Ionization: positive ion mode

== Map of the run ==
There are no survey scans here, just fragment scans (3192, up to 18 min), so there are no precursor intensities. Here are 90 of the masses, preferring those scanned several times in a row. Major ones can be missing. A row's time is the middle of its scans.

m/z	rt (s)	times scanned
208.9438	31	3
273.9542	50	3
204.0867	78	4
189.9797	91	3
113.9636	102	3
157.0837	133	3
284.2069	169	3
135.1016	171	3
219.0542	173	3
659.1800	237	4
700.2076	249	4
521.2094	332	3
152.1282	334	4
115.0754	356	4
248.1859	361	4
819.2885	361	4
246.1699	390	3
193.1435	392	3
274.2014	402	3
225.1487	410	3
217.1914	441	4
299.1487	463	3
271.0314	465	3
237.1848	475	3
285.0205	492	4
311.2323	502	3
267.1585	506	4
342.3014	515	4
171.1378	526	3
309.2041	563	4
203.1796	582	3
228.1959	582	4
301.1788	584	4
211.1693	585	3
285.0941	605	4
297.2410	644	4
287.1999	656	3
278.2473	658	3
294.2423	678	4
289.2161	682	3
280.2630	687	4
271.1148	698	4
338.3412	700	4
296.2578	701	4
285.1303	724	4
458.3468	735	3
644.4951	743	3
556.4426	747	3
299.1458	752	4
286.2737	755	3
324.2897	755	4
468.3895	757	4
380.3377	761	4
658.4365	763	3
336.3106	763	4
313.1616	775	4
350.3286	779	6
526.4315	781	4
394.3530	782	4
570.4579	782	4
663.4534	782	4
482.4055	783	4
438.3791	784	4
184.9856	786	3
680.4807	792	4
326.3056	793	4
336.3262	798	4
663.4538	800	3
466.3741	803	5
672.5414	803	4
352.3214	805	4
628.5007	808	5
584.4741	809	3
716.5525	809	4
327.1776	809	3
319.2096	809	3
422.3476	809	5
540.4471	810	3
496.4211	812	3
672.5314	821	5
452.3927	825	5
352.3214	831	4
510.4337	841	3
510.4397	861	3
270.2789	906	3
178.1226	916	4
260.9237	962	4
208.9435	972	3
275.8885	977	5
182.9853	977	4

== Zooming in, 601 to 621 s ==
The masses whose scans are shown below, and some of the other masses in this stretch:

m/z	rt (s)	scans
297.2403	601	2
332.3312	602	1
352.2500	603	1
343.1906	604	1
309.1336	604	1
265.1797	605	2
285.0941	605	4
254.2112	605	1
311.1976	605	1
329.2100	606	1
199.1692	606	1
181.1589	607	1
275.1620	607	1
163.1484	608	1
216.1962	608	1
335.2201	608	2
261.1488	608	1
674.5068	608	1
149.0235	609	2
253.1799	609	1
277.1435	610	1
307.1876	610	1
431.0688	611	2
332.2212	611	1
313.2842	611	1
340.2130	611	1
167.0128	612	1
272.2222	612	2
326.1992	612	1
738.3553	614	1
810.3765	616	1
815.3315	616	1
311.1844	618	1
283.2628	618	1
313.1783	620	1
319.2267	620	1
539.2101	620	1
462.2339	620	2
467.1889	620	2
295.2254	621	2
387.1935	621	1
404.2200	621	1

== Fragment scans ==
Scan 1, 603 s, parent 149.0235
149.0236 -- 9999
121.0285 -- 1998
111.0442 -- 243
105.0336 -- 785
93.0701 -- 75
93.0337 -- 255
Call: Composition C8H5O3+; not identified further.
Peaks:
  93.0337 = C6H5O+ loss of C2O2
  105.0336 = C7H5O+ loss of CO2
  121.0285 = C7H5O2+ loss of CO
  149.0236 = precursor

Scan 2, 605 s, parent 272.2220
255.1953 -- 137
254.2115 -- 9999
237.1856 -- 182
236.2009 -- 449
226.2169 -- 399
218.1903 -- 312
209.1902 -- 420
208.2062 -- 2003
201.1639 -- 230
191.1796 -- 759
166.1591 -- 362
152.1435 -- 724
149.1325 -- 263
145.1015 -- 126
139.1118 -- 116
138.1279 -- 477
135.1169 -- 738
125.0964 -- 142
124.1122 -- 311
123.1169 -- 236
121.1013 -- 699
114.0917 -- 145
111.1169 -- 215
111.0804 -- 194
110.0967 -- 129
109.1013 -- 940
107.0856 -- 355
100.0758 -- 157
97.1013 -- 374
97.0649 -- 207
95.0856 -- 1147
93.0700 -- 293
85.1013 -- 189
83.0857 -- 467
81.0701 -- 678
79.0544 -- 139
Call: Likely formula C15H29NO3 ([M+H]+, ion C15H30NO3+).
Chance of each structure for C15H29NO3 [M+H]+:
  0.16 15-amino-15-oxopentadecanoic acid, NC(=O)CCCCCCCCCCCCCC(=O)O (in silico)
  0.84 something else
Peaks:
  81.0701 = C6H9+
  83.0857 = C6H11+
  95.0856 = C7H11+
  109.1013 = C8H13+
  121.1013 = C9H13+
  135.1169 = C10H15+
  138.1279 = C9H16N+
  152.1435 = C10H18N+
  191.1796 = C14H23+
  208.2062 = C14H26N+ loss of CH2O2 + H2O
  209.1902 = C14H25O+ loss of CH5NO2
  236.2009 = C15H26NO+ loss of 2 H2O
  254.2115 = C15H28NO2+ loss of H2O

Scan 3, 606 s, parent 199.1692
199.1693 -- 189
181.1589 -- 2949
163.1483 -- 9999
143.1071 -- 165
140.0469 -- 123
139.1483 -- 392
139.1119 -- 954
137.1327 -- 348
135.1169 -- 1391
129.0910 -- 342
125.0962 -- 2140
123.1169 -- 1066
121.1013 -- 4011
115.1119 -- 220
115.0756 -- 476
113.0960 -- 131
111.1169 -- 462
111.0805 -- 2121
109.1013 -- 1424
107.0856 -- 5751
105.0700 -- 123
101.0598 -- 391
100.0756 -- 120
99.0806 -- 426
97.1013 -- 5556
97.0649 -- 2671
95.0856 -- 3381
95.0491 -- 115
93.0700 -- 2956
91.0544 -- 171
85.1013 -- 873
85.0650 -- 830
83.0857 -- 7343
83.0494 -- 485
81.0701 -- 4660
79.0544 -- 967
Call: Tentatively 5-Dodecanolide, CCCCCCCC1CCCC(=O)O1 (C12H22O2, [M+H]+).
Chance of each structure for C12H22O2 [M+H]+:
  0.70 5-Dodecanolide, CCCCCCCC1CCCC(=O)O1
  0.05 gamma-Dodecalactone, CCCCCCCCC1CCC(=O)O1
  0.05 7-Hexyloxepan-2-one, CCCCCCC1CCCCC(=O)O1
  0.20 something else
Peaks:
  79.0544 = C6H7+
  81.0701 = C6H9+
  83.0494 = C5H7O+
  83.0857 = C6H11+
  85.0650 = C5H9O+
  85.1013 = C6H13+
  93.0700 = C7H9+
  95.0856 = C7H11+
  97.0649 = C6H9O+
  97.1013 = C7H13+
  99.0806 = C6H11O+
  107.0856 = C8H11+
  109.1013 = C8H13+ loss of C4H10O2
  111.0805 = C7H11O+ loss of C5H12O
  111.1169 = C8H15+ loss of C4H8O2
  115.0756 = C6H11O2+ loss of C6H12
  121.1013 = C9H13+
  123.1169 = C9H15+ loss of C3H8O2
  125.0962 = C8H13O+ loss of C4H10O
  135.1169 = C10H15+
  139.1119 = C9H15O+ loss of C3H8O
  163.1483 = C12H19+ loss of 2 H2O
  181.1589 = C12H21O+ loss of H2O
  199.1693 = precursor

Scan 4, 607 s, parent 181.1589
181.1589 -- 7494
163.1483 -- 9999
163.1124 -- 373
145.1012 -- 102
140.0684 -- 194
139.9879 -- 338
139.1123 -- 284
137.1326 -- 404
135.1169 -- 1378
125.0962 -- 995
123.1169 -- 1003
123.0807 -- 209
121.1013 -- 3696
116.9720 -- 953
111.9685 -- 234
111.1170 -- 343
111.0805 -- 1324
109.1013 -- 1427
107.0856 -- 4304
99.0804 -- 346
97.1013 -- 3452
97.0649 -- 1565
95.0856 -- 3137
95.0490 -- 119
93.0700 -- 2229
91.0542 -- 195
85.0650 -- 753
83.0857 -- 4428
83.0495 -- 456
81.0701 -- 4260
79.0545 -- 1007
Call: Elutes with scan 3, and the two masses fit one molecule, C12H22O2, as [M+H]+ there and [M+H-H2O]+ here. That would make the ion C12H21O+.
Peaks:
  79.0545 = C6H7+
  81.0701 = C6H9+
  83.0495 = C5H7O+ loss of C7H14
  83.0857 = C6H11+ loss of C6H10O
  85.0650 = C5H9O+ loss of C7H12
  93.0700 = C7H9+ loss of C5H12O
  95.0856 = C7H11+ loss of C5H10O
  97.0649 = C6H9O+ loss of C6H12
  97.1013 = C7H13+ loss of C5H8O
  107.0856 = C8H11+ loss of C4H10O
  109.1013 = C8H13+ loss of C4H8O
  111.0805 = C7H11O+ loss of C5H10
  121.1013 = C9H13+ loss of C3H8O
  123.1169 = C9H15+ loss of C3H6O
  125.0962 = C8H13O+ loss of C4H8
  135.1169 = C10H15+ loss of C2H6O
  137.1326 = C10H17+ loss of C2H4O
  163.1483 = C12H19+ loss of H2O
  181.1589 = precursor

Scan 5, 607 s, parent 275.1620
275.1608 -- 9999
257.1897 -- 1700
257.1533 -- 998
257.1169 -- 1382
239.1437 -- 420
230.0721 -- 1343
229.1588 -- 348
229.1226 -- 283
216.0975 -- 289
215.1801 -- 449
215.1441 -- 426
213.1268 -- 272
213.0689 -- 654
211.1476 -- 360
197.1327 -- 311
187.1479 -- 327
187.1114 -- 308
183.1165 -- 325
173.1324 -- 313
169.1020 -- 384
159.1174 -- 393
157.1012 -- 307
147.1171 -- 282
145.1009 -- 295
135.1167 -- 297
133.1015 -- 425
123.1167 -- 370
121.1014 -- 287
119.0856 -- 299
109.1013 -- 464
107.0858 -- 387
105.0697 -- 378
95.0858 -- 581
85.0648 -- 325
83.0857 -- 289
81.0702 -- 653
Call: Tentative composition C15H24NaO3+. Another ion of the same compound would help confirm this.
Peaks:
  81.0702 = C6H9+
  83.0857 = C6H11+
  85.0648 = C5H9O+
  95.0858 = C7H11+
  105.0697 = C8H9+
  107.0858 = C8H11+
  109.1013 = C8H13+
  119.0856 = C9H11+
  121.1014 = C9H13+
  123.1167 = C9H15+
  133.1015 = C10H13+
  135.1167 = C10H15+
  145.1009 = C11H13+
  147.1171 = C11H15+
  157.1012 = C12H13+
  159.1174 = C12H15+
  169.1020 = C13H13+
  173.1324 = C13H17+
  183.1165 = C14H15+
  187.1114 = C13H15O+
  187.1479 = C14H19+
  197.1327 = C15H17+
  215.1441 = C15H19O+
  275.1608 = precursor

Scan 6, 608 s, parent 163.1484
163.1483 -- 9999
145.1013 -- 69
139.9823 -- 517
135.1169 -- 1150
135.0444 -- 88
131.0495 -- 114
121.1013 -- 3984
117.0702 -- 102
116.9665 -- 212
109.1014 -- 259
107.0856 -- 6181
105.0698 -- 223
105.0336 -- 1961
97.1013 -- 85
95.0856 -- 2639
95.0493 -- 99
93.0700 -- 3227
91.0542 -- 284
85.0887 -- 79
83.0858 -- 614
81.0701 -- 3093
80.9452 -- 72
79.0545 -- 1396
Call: Appears at about the same time as scan 3, and together they fit one molecule, C12H22O2, as [M+H]+ there and [M+H-2H2O]+ here. So this ion is probably C12H19+.
Peaks:
  79.0545 = C6H7+ loss of C6H12
  81.0701 = C6H9+ loss of C6H10
  83.0858 = C6H11+ loss of C6H8
  91.0542 = C7H7+ loss of C5H12
  93.0700 = C7H9+ loss of C5H10
  95.0856 = C7H11+ loss of C5H8
  107.0856 = C8H11+ loss of C4H8
  109.1014 = C8H13+ loss of C4H6
  121.1013 = C9H13+ loss of C3H6
  135.1169 = C10H15+ loss of C2H4
  163.1483 = precursor

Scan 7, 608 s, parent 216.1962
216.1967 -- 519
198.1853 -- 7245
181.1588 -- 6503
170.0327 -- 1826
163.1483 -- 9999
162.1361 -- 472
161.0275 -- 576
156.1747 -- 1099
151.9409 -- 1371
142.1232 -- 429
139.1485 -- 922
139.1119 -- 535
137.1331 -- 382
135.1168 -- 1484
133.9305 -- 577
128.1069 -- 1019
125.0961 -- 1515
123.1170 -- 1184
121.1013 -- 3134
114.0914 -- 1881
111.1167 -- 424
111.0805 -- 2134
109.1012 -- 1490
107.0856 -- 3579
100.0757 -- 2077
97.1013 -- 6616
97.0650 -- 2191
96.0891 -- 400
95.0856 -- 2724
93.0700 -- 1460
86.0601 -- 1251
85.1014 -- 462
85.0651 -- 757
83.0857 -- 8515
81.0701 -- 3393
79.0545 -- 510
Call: Elutes with scan 3, and the two masses fit one molecule, C12H22O2, as [M+H]+ there and [M+NH4]+ here. That would make the ion C12H26NO2+.
Peaks:
  79.0545 = C6H7+
  81.0701 = C6H9+
  83.0857 = C6H11+
  85.0651 = C5H9O+
  85.1014 = C6H13+
  86.0601 = C4H8NO+
  93.0700 = C7H9+
  95.0856 = C7H11+
  97.0650 = C6H9O+
  97.1013 = C7H13+
  100.0757 = C5H10NO+
  107.0856 = C8H11+
  109.1012 = C8H13+
  111.0805 = C7H11O+
  111.1167 = C8H15+
  114.0914 = C6H12NO+
  121.1013 = C9H13+
  123.1170 = C9H15+
  128.1069 = C7H14NO+ loss of C5H12O
  135.1168 = C10H15+
  139.1119 = C9H15O+
  139.1485 = C10H19+ loss of C2H7NO2
  142.1232 = C8H16NO+ loss of C4H10O
  156.1747 = C10H22N+ loss of C2H4O2
  163.1483 = C12H19+ loss of 2 H2O + NH3
  181.1588 = C12H21O+ loss of H2O + NH3
  198.1853 = C12H24NO+ loss of H2O
  216.1967 = precursor

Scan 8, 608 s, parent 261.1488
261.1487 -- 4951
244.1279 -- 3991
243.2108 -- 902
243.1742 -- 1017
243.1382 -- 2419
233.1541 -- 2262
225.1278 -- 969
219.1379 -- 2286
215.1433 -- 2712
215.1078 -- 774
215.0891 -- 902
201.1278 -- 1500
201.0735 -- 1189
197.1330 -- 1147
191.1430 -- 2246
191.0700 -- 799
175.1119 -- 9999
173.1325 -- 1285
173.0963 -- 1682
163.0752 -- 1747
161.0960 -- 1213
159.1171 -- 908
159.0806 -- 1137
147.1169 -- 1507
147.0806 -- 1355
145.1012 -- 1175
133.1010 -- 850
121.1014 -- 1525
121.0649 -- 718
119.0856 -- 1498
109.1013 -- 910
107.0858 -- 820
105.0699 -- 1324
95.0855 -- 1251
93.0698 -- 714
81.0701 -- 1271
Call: Composition C16H21O3+; not identified further.
Peaks:
  81.0701 = C6H9+
  93.0698 = C7H9+
  95.0855 = C7H11+
  105.0699 = C8H9+
  107.0858 = C8H11+
  109.1013 = C8H13+
  119.0856 = C9H11+
  121.0649 = C8H9O+
  121.1014 = C9H13+
  133.1010 = C10H13+
  145.1012 = C11H13+
  147.0806 = C10H11O+
  147.1169 = C11H15+
  159.0806 = C11H11O+
  159.1171 = C12H15+
  161.0960 = C11H13O+
  163.0752 = C10H11O2+ loss of C6H10O
  173.0963 = C12H13O+ loss of C4H8O2
  173.1325 = C13H17+ loss of C3H4O3
  175.1119 = C12H15O+ loss of C4H6O2
  191.0700 = C11H11O3+ loss of C5H10
  191.1430 = C13H19O+ loss of C3H2O2
  197.1330 = C15H17+ loss of CH2O2 + H2O
  201.1278 = C14H17O+ loss of C2H4O2
  215.1078 = C14H15O2+ loss of C2H6O
  215.1433 = C15H19O+ loss of CH2O2
  219.1379 = C14H19O2+ loss of C2H2O
  225.1278 = C16H17O+ loss of 2 H2O
  233.1541 = C15H21O2+ loss of CO
  243.1382 = C16H19O2+ loss of H2O
  261.1487 = precursor

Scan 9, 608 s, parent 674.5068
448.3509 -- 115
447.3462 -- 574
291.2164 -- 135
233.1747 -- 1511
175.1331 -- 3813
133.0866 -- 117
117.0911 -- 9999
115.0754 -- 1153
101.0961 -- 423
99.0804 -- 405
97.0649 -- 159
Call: [M+NH4]+ of C33H68O12, probably PPG (11), CC(O)COC(C)COC(C)COC(C)COC(C)COC(C)COC(C)COC(C)COC(C)COC(C)COC(C)CO.
Chance of each structure for C33H68O12 [M+NH4]+:
  0.71 PPG (11), CC(O)COC(C)COC(C)COC(C)COC(C)COC(C)COC(C)COC(C)COC(C)COC(C)COC(C)CO
  0.29 something else
Peaks:
  99.0804 = C6H11O+
  101.0961 = C6H13O+
  115.0754 = C6H11O2+
  117.0911 = C6H13O2+
  175.1331 = C9H19O3+
  233.1747 = C12H25O4+

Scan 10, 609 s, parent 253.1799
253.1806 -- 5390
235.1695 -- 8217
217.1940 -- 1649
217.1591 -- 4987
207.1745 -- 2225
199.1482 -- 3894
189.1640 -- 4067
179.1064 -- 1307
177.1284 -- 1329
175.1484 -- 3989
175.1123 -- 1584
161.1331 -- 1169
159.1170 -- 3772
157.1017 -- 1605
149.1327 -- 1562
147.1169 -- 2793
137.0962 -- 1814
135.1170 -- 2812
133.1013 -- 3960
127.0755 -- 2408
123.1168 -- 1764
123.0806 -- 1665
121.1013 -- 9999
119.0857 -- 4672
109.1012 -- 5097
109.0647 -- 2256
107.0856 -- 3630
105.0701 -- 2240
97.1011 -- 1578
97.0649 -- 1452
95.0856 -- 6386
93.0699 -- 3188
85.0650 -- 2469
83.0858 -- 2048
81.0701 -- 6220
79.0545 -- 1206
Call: Likely formula C15H24O3 ([M+H]+, ion C15H25O3+).
Chance of each structure for C15H24O3 [M+H]+:
  0.15 tricinonoic acid, C=C(C=CC(CCC(C)=O)C(C)C)CCC(=O)O
  0.08 7-methylidene-10-oxo-4-propan-2-ylundec-5-enoic acid, C=C(C=CC(CCC(=O)O)C(C)C)CCC(C)=O
  0.77 something else
Peaks:
  79.0545 = C6H7+
  81.0701 = C6H9+
  83.0858 = C6H11+
  85.0650 = C5H9O+
  93.0699 = C7H9+
  95.0856 = C7H11+
  97.0649 = C6H9O+
  97.1011 = C7H13+
  105.0701 = C8H9+
  107.0856 = C8H11+
  109.0647 = C7H9O+
  109.1012 = C8H13+
  119.0857 = C9H11+
  121.1013 = C9H13+
  123.0806 = C8H11O+
  123.1168 = C9H15+
  127.0755 = C7H11O2+
  133.1013 = C10H13+
  135.1170 = C10H15+
  137.0962 = C9H13O+
  147.1169 = C11H15+
  149.1327 = C11H17+
  157.1017 = C12H13+
  159.1170 = C12H15+
  161.1331 = C12H17+ loss of C3H8O3
  175.1123 = C12H15O+
  175.1484 = C13H19+ loss of C2H6O3
  177.1284 = C12H17O+ loss of C3H8O2
  179.1064 = C11H15O2+ loss of C4H10O
  189.1640 = C14H21+ loss of CH2O2 + H2O
  199.1482 = C15H19+ loss of 3 H2O
  207.1745 = C14H23O+ loss of CH2O2
  217.1591 = C15H21O+ loss of 2 H2O
  235.1695 = C15H23O2+ loss of H2O
  253.1806 = precursor

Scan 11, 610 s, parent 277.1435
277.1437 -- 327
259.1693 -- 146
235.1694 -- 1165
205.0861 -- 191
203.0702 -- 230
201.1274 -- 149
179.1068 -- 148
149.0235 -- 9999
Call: Composition C16H21O4+; not identified further.
Peaks:
  149.0235 = C8H5O3+
  277.1437 = precursor

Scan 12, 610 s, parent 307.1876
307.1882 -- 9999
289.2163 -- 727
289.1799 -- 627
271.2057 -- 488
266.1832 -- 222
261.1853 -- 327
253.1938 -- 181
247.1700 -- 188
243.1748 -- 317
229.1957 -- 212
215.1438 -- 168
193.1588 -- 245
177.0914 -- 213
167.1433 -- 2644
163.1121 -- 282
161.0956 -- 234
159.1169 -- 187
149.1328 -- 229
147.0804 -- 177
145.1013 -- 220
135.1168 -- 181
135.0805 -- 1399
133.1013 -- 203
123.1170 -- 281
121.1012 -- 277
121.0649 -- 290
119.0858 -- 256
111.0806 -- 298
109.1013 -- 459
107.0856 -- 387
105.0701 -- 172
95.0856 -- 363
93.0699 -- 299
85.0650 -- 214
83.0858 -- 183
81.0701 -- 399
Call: Tentative composition C16H28NaO4+. A better scan would help confirm this.
Peaks:
  81.0701 = C6H9+
  83.0858 = C6H11+
  85.0650 = C5H9O+
  93.0699 = C7H9+
  95.0856 = C7H11+
  105.0701 = C8H9+
  107.0856 = C8H11+
  109.1013 = C8H13+
  111.0806 = C7H11O+
  119.0858 = C9H11+
  121.0649 = C8H9O+
  121.1012 = C9H13+
  123.1170 = C9H15+
  133.1013 = C10H13+
  135.0805 = C9H11O+
  135.1168 = C10H15+
  145.1013 = C11H13+
  147.0804 = C10H11O+
  149.1328 = C11H17+
  159.1169 = C12H15+
  161.0956 = C11H13O+
  163.1121 = C11H15O+
  167.1433 = C11H19O+
  193.1588 = C13H21O+
  215.1438 = C15H19O+
  247.1700 = C16H23O2+
  307.1882 = precursor

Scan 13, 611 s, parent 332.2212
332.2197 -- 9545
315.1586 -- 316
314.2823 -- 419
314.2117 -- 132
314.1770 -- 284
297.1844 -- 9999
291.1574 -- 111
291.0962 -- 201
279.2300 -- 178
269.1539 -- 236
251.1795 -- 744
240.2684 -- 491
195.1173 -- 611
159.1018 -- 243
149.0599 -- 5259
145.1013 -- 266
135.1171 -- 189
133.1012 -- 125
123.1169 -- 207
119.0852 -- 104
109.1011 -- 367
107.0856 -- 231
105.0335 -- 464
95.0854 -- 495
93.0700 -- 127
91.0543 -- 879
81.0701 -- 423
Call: Losses from the precursor: H2O + NH3 to 297.1844. Ranked ion formulas (unconfirmed): C20H30NO3+ 0.89. Top candidate: [M+H]+ of C20H29NO3. If C20H30NO3+: assigned ions: 297.1844 C20H25O2+, 251.1795 C19H23+, 149.0599 C9H9O2+, 105.0335 C7H5O+, 95.0854 C7H11+, 91.0543 C7H7+, 81.0701 C6H9+.

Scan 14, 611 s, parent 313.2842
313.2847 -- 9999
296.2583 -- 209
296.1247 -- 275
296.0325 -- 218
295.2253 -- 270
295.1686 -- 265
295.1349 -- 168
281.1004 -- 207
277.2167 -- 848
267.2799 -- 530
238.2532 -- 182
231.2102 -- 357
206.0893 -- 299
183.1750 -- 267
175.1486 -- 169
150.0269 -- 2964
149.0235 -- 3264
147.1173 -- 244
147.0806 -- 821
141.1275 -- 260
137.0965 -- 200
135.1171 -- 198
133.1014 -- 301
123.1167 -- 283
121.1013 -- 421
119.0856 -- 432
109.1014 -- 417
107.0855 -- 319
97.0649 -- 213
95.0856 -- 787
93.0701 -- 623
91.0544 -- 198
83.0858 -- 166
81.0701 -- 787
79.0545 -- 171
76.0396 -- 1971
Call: Likely formula C18H36N2O2 ([M+H]+, ion C18H37N2O2+). A better scan would help confirm this.
Peaks:
  76.0396 = C2H6NO2+
  79.0545 = C6H7+
  81.0701 = C6H9+
  83.0858 = C6H11+
  91.0544 = C7H7+
  93.0701 = C7H9+
  95.0856 = C7H11+
  97.0649 = C6H9O+
  107.0855 = C8H11+
  109.1014 = C8H13+
  119.0856 = C9H11+
  121.1013 = C9H13+
  123.1167 = C9H15+
  133.1014 = C10H13+
  135.1171 = C10H15+
  137.0965 = C9H13O+
  141.1275 = C9H17O+
  147.0806 = C10H11O+
  147.1173 = C11H15+
  183.1750 = C12H23O+
  231.2102 = C17H27+
  238.2532 = C16H32N+ loss of C2H5NO2
  267.2799 = C17H35N2+ loss of CH2O2
  296.2583 = C18H34NO2+ loss of NH3
  313.2847 = precursor

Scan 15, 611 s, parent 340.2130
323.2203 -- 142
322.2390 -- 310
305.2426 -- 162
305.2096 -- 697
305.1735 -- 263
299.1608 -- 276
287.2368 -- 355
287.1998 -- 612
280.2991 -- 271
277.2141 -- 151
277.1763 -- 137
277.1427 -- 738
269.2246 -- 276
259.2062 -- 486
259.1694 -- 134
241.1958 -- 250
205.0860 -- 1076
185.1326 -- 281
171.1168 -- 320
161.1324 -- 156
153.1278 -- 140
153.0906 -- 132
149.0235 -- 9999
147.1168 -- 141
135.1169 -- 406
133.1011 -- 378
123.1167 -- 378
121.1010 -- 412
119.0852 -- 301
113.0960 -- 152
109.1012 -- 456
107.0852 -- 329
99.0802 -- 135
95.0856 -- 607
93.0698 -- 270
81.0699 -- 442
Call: Likely formula C18H26O5 ([M+NH4]+, ion C18H30NO5+).
Peaks:
  81.0699 = C6H9+
  95.0856 = C7H11+
  109.1012 = C8H13+
  121.1010 = C9H13+
  135.1169 = C10H15+
  149.0235 = C8H5O3+
  277.1427 = C16H21O4+

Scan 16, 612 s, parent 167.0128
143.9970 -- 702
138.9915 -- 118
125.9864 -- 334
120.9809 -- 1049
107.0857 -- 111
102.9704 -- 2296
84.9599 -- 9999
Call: Reads as inorganic or metal-containing ion.

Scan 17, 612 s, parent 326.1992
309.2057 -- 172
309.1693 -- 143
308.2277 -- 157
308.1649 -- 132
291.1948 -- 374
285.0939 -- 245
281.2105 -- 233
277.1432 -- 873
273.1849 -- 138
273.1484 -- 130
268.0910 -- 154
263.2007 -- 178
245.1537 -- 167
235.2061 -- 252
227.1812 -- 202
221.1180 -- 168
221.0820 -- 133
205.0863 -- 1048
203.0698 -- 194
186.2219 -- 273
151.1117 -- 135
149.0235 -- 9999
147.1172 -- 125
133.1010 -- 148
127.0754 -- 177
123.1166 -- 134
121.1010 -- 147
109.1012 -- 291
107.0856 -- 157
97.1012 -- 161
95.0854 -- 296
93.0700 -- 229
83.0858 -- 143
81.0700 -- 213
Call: Ranked ion formulas (unconfirmed): C14H32NO5S+ 0.14.

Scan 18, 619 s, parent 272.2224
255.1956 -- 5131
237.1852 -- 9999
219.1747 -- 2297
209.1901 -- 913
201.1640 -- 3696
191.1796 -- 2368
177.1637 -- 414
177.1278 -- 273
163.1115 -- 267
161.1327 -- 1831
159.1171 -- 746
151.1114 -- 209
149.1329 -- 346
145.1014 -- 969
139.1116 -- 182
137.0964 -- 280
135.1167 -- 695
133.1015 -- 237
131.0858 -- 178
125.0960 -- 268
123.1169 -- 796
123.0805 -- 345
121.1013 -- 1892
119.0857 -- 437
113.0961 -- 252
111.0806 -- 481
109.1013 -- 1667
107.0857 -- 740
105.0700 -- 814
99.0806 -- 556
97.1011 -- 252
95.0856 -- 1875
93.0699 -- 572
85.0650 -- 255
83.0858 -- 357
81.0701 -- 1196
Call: Likely formula C15H26O3 ([M+NH4]+, ion C15H30NO3+).
Peaks:
  81.0701 = C6H9+
  93.0699 = C7H9+
  95.0856 = C7H11+
  99.0806 = C6H11O+
  105.0700 = C8H9+
  107.0857 = C8H11+
  109.1013 = C8H13+
  111.0806 = C7H11O+
  119.0857 = C9H11+
  121.1013 = C9H13+
  123.1169 = C9H15+
  135.1167 = C10H15+
  145.1014 = C11H13+
  159.1171 = C12H15+
  161.1327 = C12H17+
  177.1637 = C13H21+
  191.1796 = C14H23+
  201.1640 = C15H21+
  209.1901 = C14H25O+ loss of CH5NO2
  219.1747 = C15H23O+ loss of 2 H2O + NH3
  237.1852 = C15H25O2+ loss of H2O + NH3
  255.1956 = C15H27O3+ loss of NH3

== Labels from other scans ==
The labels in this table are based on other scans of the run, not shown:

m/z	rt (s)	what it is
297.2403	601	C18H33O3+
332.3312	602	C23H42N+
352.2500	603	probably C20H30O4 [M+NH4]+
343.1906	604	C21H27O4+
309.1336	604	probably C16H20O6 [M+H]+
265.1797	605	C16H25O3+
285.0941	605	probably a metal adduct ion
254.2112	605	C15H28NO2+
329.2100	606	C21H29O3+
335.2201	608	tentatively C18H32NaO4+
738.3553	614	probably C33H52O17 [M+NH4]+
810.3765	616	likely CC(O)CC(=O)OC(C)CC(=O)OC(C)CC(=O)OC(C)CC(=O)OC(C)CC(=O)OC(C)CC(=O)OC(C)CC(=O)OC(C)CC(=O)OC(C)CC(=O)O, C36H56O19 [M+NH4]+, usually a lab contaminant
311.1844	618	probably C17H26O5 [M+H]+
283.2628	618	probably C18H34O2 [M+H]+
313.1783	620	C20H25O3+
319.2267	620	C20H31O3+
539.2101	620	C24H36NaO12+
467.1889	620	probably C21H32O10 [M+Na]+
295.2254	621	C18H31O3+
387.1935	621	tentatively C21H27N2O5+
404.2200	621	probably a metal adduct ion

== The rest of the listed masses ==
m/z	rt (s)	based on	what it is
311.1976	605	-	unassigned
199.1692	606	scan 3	tentatively 5-Dodecanolide, C12H22O2 [M+H]+
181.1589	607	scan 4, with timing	probably [M+H-H2O]+ of the molecule that gives 199.1692 (tentatively 5-Dodecanolide)
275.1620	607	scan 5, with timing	probably [M+Na]+ of the molecule that gives 253.1799 (C15H24O3)
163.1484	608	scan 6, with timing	probably [M+H-2H2O]+ of the molecule that gives 199.1692 (tentatively 5-Dodecanolide)
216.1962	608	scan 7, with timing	probably [M+NH4]+ of the molecule that gives 199.1692 (tentatively 5-Dodecanolide)
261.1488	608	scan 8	C16H21O3+
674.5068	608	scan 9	likely PPG (11), C33H68O12 [M+NH4]+, usually a lab contaminant
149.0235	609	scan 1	C8H5O3+
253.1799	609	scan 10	probably C15H24O3 [M+H]+
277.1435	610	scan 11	C16H21O4+
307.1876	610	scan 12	tentatively C16H28NaO4+
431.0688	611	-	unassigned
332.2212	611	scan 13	unassigned
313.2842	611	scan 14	probably C18H36N2O2 [M+H]+
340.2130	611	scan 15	probably C18H26O5 [M+NH4]+
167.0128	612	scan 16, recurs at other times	probably an inorganic or metal-containing ion (perhaps background, or a peak's tail)
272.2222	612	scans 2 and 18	probably C15H29NO3 [M+H]+
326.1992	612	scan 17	unassigned
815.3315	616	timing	probably [M+Na]+ of the molecule that gives 810.3765 (C36H56O19), usually a lab contaminant
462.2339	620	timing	probably [M+NH4]+ of the molecule that gives 467.1889 (C21H32O10)

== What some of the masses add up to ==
- At 606 s, 4 masses probably come from one molecule, tentatively 5-Dodecanolide (C12H22O2): 199.1692 [M+H]+, 216.1962 [M+NH4]+, 181.1589 [M+H-H2O]+ and 163.1484 [M+H-2H2O]+.
- At 609 s, 2 masses probably come from one molecule, C15H24O3: 253.1799 [M+H]+ and 275.1620 [M+Na]+.
- At 616 s, 2 masses probably come from one molecule, likely CC(O)CC(=O)OC(C)CC(=O)OC(C)CC(=O)OC(C)CC(=O)OC(C)CC(=O)OC(C)CC(=O)OC(C)CC(=O)OC(C)CC(=O)OC(C)CC(=O)O (C36H56O19), usually a lab contaminant: 810.3765 [M+NH4]+ and 815.3315 [M+Na]+.
- At 620 s, 2 masses probably come from one molecule, C21H32O10: 467.1889 [M+Na]+ and 462.2339 [M+NH4]+.